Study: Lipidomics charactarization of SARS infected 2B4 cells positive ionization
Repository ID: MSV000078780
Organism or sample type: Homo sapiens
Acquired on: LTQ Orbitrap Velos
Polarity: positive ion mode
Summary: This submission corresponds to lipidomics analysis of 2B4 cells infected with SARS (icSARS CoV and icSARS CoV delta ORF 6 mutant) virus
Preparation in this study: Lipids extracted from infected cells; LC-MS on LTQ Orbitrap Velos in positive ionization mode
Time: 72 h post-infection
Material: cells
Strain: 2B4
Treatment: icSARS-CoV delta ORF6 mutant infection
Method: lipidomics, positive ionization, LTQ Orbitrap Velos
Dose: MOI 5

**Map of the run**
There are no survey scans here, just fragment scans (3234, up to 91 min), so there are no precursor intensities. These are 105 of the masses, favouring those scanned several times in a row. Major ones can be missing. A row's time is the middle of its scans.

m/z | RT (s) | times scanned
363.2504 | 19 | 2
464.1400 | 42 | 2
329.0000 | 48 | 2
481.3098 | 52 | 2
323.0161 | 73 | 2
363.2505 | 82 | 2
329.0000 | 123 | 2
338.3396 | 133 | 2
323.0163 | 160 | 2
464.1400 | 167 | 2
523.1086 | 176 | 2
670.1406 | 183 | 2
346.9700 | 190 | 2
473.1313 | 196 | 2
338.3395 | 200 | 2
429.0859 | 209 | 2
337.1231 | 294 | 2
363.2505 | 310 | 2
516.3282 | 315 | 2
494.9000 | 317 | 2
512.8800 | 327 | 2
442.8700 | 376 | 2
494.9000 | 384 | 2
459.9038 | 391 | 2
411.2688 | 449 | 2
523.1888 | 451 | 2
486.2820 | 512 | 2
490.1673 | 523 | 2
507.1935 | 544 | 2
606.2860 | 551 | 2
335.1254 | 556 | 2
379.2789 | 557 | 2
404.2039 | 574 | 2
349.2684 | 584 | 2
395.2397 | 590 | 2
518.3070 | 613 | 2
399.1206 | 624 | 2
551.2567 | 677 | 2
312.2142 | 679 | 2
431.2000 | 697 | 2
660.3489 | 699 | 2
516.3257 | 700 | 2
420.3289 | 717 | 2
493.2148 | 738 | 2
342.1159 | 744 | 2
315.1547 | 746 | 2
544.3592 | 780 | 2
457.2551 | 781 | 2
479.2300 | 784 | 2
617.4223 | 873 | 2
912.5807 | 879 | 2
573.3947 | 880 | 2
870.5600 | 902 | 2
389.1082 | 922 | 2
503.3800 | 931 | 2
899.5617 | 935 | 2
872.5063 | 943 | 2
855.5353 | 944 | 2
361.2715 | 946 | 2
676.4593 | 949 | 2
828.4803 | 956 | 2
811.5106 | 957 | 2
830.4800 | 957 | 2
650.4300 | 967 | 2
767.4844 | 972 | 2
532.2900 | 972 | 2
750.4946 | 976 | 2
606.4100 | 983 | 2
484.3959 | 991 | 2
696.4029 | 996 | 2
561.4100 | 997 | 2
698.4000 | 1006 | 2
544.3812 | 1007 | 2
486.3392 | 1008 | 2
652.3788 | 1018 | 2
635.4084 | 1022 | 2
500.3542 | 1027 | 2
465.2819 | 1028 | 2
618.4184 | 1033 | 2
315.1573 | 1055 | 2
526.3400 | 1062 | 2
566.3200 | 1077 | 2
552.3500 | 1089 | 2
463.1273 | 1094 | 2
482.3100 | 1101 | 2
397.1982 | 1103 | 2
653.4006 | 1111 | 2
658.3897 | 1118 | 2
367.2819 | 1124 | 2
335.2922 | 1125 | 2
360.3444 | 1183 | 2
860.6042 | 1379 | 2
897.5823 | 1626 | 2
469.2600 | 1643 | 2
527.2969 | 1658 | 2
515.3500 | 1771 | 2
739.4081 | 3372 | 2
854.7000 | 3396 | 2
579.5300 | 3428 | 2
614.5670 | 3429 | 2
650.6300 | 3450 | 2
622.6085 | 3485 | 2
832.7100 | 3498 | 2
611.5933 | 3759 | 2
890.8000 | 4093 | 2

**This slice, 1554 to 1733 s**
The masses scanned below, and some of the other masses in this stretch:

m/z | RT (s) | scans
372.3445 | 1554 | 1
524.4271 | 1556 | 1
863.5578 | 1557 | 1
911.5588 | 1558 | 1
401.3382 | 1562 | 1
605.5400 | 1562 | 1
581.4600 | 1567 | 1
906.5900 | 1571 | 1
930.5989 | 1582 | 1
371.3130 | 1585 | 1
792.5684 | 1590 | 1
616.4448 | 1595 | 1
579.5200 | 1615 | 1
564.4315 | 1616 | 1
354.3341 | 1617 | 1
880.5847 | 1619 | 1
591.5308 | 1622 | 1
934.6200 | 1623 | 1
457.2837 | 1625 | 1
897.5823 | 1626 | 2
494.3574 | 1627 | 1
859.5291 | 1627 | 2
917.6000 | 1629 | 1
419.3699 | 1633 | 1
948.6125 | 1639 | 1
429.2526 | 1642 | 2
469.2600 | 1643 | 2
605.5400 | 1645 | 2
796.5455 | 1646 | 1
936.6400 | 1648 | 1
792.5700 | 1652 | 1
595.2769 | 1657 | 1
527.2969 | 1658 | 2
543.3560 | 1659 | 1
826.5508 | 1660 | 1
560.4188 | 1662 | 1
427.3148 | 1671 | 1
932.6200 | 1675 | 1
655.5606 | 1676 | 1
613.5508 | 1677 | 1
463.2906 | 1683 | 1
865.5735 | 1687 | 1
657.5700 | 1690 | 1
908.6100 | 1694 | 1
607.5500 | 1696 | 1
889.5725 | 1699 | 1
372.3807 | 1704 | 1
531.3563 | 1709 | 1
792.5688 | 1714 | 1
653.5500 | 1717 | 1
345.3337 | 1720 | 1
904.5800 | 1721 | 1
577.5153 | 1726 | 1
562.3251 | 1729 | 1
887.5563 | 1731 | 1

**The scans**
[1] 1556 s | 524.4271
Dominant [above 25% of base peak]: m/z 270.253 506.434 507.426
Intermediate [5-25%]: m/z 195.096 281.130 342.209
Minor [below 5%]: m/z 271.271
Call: Composition C31H58NO5+; not identified further. This scan alone may not settle the call.

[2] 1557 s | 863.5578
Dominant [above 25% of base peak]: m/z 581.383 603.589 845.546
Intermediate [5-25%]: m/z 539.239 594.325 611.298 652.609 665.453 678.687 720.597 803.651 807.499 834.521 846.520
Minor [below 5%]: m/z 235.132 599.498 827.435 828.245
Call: Ion formula probably C45H84O13P+. This scan alone may not settle the call. Confidence 0.73.
Peaks: 845.546 C45H82O12P+; 807.499 C41H76O13P+; 665.453 C38H65O9+; 603.589 C44H75+; 599.498 C39H67O4+; 235.132 C14H19O3+

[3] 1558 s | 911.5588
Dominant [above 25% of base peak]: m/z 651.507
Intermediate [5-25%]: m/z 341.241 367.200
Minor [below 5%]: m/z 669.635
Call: Ion formula probably C49H84O13P+. Confidence 0.54.

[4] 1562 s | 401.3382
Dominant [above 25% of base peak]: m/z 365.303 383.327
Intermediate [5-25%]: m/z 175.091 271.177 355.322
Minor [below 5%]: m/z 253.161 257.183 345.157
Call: Likely formula C27H44O2 ([M+H]+, ion C27H45O2+). This scan alone may not settle the call. Confidence 0.73.
Peaks: 383.327 C27H43O+
Candidates for C27H44O2 [M+H]+, with the chance of each: CC(C)CCCC(C)C1CCC2C3=C(CCC21C)C1(C)CCC(O)CC1CC3=O (12%); cholesta-5,7-dien-3beta,24S-diol, CC(C)C(O)CCC(C)C1CCC2C3=CC=C4CC(O)CCC4(C)C3CCC21C (7%); cholesta-5,7-dien-3beta,4beta-diol, CC(C)CCCC(C)C1CCC2C3=CC=C4C(O)C(O)CCC4(C)C3CCC21C (6%); CC(C)CCCC(C)C1CCC2=C3C(=O)CC4CC(O)CCC4(C)C3CCC21C (6%); CC(C)CCCC(C)C1CCC2C3=C(C(=O)CC21C)C1(C)CCC(O)CC1CC3 (5%); something else (64%)

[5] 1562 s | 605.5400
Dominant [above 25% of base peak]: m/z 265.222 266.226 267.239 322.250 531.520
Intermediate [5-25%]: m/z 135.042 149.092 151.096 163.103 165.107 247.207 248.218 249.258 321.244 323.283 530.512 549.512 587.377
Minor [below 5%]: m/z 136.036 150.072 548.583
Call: Ion formula probably C39H73O4+. This scan alone may not settle the call.

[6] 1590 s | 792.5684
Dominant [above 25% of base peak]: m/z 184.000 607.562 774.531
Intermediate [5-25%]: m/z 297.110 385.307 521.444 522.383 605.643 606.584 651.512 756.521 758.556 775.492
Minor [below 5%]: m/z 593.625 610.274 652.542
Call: Fragments are those of a phosphatidylserine. Mass fits PS 36:0, C42H82NO10P, as [M+H]+. Sum composition; the individual chains are not resolved.
Peaks: 607.562 C39H75O4+; 593.625 C40H81O2+; 385.307 C26H41O2+

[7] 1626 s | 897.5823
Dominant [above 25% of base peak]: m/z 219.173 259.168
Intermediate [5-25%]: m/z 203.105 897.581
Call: Ion formula probably C49H86O12P+. Another ion of the same compound would help confirm this. Confidence 0.57.
Peaks: 897.581 C49H86O12P+ (precursor); 259.168 C17H23O2+; 219.173 C15H23O+; 203.105 C13H15O2+

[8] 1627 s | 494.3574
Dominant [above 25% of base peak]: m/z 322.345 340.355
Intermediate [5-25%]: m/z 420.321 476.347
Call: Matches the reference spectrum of LPE O-20:1: C25H52NO6P, ion [M+H]+.
Peaks: 476.347 C25H51NO5P+; 322.345 C22H44N+

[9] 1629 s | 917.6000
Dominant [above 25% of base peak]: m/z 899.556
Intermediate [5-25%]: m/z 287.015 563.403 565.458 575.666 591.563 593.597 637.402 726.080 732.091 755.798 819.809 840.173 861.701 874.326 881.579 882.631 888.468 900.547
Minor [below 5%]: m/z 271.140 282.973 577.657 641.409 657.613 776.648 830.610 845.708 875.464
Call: A weak lead: PI 40:4, C49H87O13P, [M+H]+. What was isolated is the M+2 isotope of that ion. Confidence 0.62.

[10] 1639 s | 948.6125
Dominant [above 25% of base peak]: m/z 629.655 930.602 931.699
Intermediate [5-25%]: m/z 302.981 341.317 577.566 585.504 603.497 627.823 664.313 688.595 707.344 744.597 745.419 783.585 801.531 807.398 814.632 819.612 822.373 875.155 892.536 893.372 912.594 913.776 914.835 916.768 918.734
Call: Mass differences fit H2O to 930.602, 2 H2O to 912.594.

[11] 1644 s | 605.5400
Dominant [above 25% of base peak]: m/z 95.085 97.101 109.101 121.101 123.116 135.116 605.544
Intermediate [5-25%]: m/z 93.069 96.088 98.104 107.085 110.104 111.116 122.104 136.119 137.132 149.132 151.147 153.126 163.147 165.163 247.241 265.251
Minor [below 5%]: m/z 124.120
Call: Likely formula C39H74O5 ([M+H-H2O]+, ion C39H73O4+). Confidence 0.93. Likely class: Glycerolipids.
Peaks: 605.544 C39H73O4+ (precursor); 265.251 C18H33O+; 247.241 C18H31+; 165.163 C12H21+; 163.147 C12H19+; 153.126 C10H17O+; 151.147 C11H19+; 149.132 C11H17+; 137.132 C10H17+; 135.116 C10H15+; 123.116 C9H15+; 121.101 C9H13+; 111.116 C8H15+; 109.101 C8H13+; 107.085 C8H11+; 97.101 C7H13+; 95.085 C7H11+; 93.069 C7H9+

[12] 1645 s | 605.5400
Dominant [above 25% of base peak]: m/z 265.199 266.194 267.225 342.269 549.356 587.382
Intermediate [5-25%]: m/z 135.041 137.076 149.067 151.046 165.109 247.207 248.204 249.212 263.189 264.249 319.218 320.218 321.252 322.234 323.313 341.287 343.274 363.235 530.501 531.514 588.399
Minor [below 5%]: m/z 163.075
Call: Composition C39H73O4+; not identified further. This scan alone may not settle the call.

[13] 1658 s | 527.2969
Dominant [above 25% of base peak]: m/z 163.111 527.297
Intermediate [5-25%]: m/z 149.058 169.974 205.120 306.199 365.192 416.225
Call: Likely formula C31H42O7 ([M+H]+, ion C31H43O7+). Confidence 0.83.
Peaks: 527.297 C31H43O7+ (precursor); 365.192 C20H29O6+; 205.120 C13H17O2+; 163.111 C11H15O+; 149.058 C9H9O2+
Candidates, with the chance of each: CC(C)(C)c1cc(CCC(=O)OCC2(COC(=O)CCc3ccc(O)c(C(C)(C)C)c3)COC2)ccc1O as [M+H]+ (in silico) (17%); CC(C)(C)c1cc(CCC(=O)OCC(CO)(CO)COC(=O)CCc2ccc(O)c(C(C)(C)C)c2)ccc1O as [M+H-H2O]+ (10%); something else (73%)

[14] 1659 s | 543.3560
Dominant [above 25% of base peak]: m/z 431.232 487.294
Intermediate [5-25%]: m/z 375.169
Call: Likely formula C33H51O4P ([M+H]+, ion C33H52O4P+). Confidence 0.91.
Peaks: 487.294 C29H44O4P+; 431.232 C25H36O4P+; 375.169 C21H28O4P+

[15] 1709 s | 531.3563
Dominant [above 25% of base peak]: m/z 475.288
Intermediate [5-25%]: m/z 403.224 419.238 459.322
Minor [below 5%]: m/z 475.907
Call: Ion formula probably C32H52O4P+. This scan alone may not settle the call. Much of the strong signal is not assigned to this ion.

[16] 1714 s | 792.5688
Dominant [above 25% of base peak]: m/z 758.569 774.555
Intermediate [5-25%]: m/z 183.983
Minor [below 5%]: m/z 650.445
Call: Ion formula probably C42H83NO10P+. This scan alone may not settle the call. Confidence 0.68.
Peaks: 774.555 C42H81NO9P+

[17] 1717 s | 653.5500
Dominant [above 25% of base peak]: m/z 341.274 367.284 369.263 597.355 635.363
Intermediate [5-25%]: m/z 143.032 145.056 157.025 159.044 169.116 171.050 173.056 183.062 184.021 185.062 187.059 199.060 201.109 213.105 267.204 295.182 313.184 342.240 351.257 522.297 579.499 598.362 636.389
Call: Ion formula probably C43H73O4+. This scan alone may not settle the call. Much of the strong signal is not assigned to this ion.

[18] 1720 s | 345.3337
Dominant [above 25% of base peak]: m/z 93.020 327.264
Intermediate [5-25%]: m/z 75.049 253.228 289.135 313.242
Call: Ion formula probably C21H45O3+. This scan alone may not settle the call. Much of the strong signal is not assigned to this ion.

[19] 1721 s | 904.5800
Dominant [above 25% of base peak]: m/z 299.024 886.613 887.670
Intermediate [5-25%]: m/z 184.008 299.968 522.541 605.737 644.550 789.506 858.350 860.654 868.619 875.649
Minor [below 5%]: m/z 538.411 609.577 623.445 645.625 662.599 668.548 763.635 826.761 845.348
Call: Ion formula probably C47H87NO13P+. This scan alone may not settle the call. Much of the strong signal is not assigned to this ion.

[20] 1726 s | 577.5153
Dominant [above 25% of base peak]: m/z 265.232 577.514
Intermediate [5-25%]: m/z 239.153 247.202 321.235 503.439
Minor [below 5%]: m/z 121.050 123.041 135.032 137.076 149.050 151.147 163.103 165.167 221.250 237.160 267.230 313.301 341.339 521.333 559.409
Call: Composition C37H69O4+; not identified further. This scan alone may not settle the call.

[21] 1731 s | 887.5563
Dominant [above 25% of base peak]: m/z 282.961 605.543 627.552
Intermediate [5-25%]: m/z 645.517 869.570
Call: Ion formula probably C47H84O13P+. Another ion of the same compound would help confirm this. Confidence 0.58.

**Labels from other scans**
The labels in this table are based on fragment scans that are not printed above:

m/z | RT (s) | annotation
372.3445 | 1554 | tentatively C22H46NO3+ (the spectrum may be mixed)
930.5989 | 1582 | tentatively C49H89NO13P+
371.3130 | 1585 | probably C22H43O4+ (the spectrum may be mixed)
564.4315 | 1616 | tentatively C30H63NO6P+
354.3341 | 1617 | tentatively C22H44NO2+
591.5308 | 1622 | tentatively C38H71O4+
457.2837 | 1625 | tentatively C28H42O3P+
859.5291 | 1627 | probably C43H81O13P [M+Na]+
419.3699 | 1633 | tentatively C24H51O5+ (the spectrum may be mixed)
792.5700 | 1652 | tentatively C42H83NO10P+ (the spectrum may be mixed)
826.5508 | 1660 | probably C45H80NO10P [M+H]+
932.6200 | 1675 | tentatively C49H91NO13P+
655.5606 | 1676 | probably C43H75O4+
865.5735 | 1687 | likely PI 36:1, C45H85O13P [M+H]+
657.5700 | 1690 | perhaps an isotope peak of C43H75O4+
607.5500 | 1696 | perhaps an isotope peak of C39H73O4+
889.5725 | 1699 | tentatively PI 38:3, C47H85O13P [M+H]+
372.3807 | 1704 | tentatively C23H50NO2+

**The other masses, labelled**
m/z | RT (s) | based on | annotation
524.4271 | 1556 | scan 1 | probably C31H58NO5+
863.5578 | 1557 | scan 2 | tentatively C45H84O13P+
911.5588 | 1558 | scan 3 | tentatively C49H84O13P+
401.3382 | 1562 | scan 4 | probably C27H44O2 [M+H]+
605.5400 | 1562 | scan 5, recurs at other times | tentatively C39H73O4+ (perhaps background, or a peak's tail)
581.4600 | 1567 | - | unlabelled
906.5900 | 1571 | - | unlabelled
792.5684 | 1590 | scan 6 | PS 36:0, C42H82NO10P [M+H]+
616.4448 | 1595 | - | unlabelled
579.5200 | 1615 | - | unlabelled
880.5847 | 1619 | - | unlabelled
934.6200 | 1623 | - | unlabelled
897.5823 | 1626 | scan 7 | tentatively C49H86O12P+
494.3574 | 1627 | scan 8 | putatively LPE O-20:1, C25H52NO6P [M+H]+
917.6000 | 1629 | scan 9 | perhaps an isotope peak of C49H88O13P+
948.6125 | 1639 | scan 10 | unlabelled
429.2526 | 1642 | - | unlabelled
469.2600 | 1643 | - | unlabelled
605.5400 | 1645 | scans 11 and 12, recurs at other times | probably C39H74O5 [M+H-H2O]+ (perhaps background, or a peak's tail)
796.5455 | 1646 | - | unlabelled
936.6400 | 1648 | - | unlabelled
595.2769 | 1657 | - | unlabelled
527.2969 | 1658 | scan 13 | probably C31H42O7 [M+H]+
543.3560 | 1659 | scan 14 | probably C33H51O4P [M+H]+
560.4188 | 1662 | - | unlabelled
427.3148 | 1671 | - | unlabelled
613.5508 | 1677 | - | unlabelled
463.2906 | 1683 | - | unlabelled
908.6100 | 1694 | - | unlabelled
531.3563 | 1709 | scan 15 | tentatively C32H52O4P+ (the spectrum may be mixed)
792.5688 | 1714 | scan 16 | tentatively C42H83NO10P+
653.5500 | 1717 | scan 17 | tentatively C43H73O4+ (the spectrum may be mixed)
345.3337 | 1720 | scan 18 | tentatively C21H45O3+ (the spectrum may be mixed)
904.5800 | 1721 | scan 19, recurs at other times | tentatively C47H87NO13P+ (the spectrum may be mixed) (perhaps background, or a peak's tail)
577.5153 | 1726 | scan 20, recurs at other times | probably C37H69O4+ (perhaps background, or a peak's tail)
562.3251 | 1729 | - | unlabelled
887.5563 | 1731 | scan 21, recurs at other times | tentatively C47H84O13P+ (perhaps background, or a peak's tail)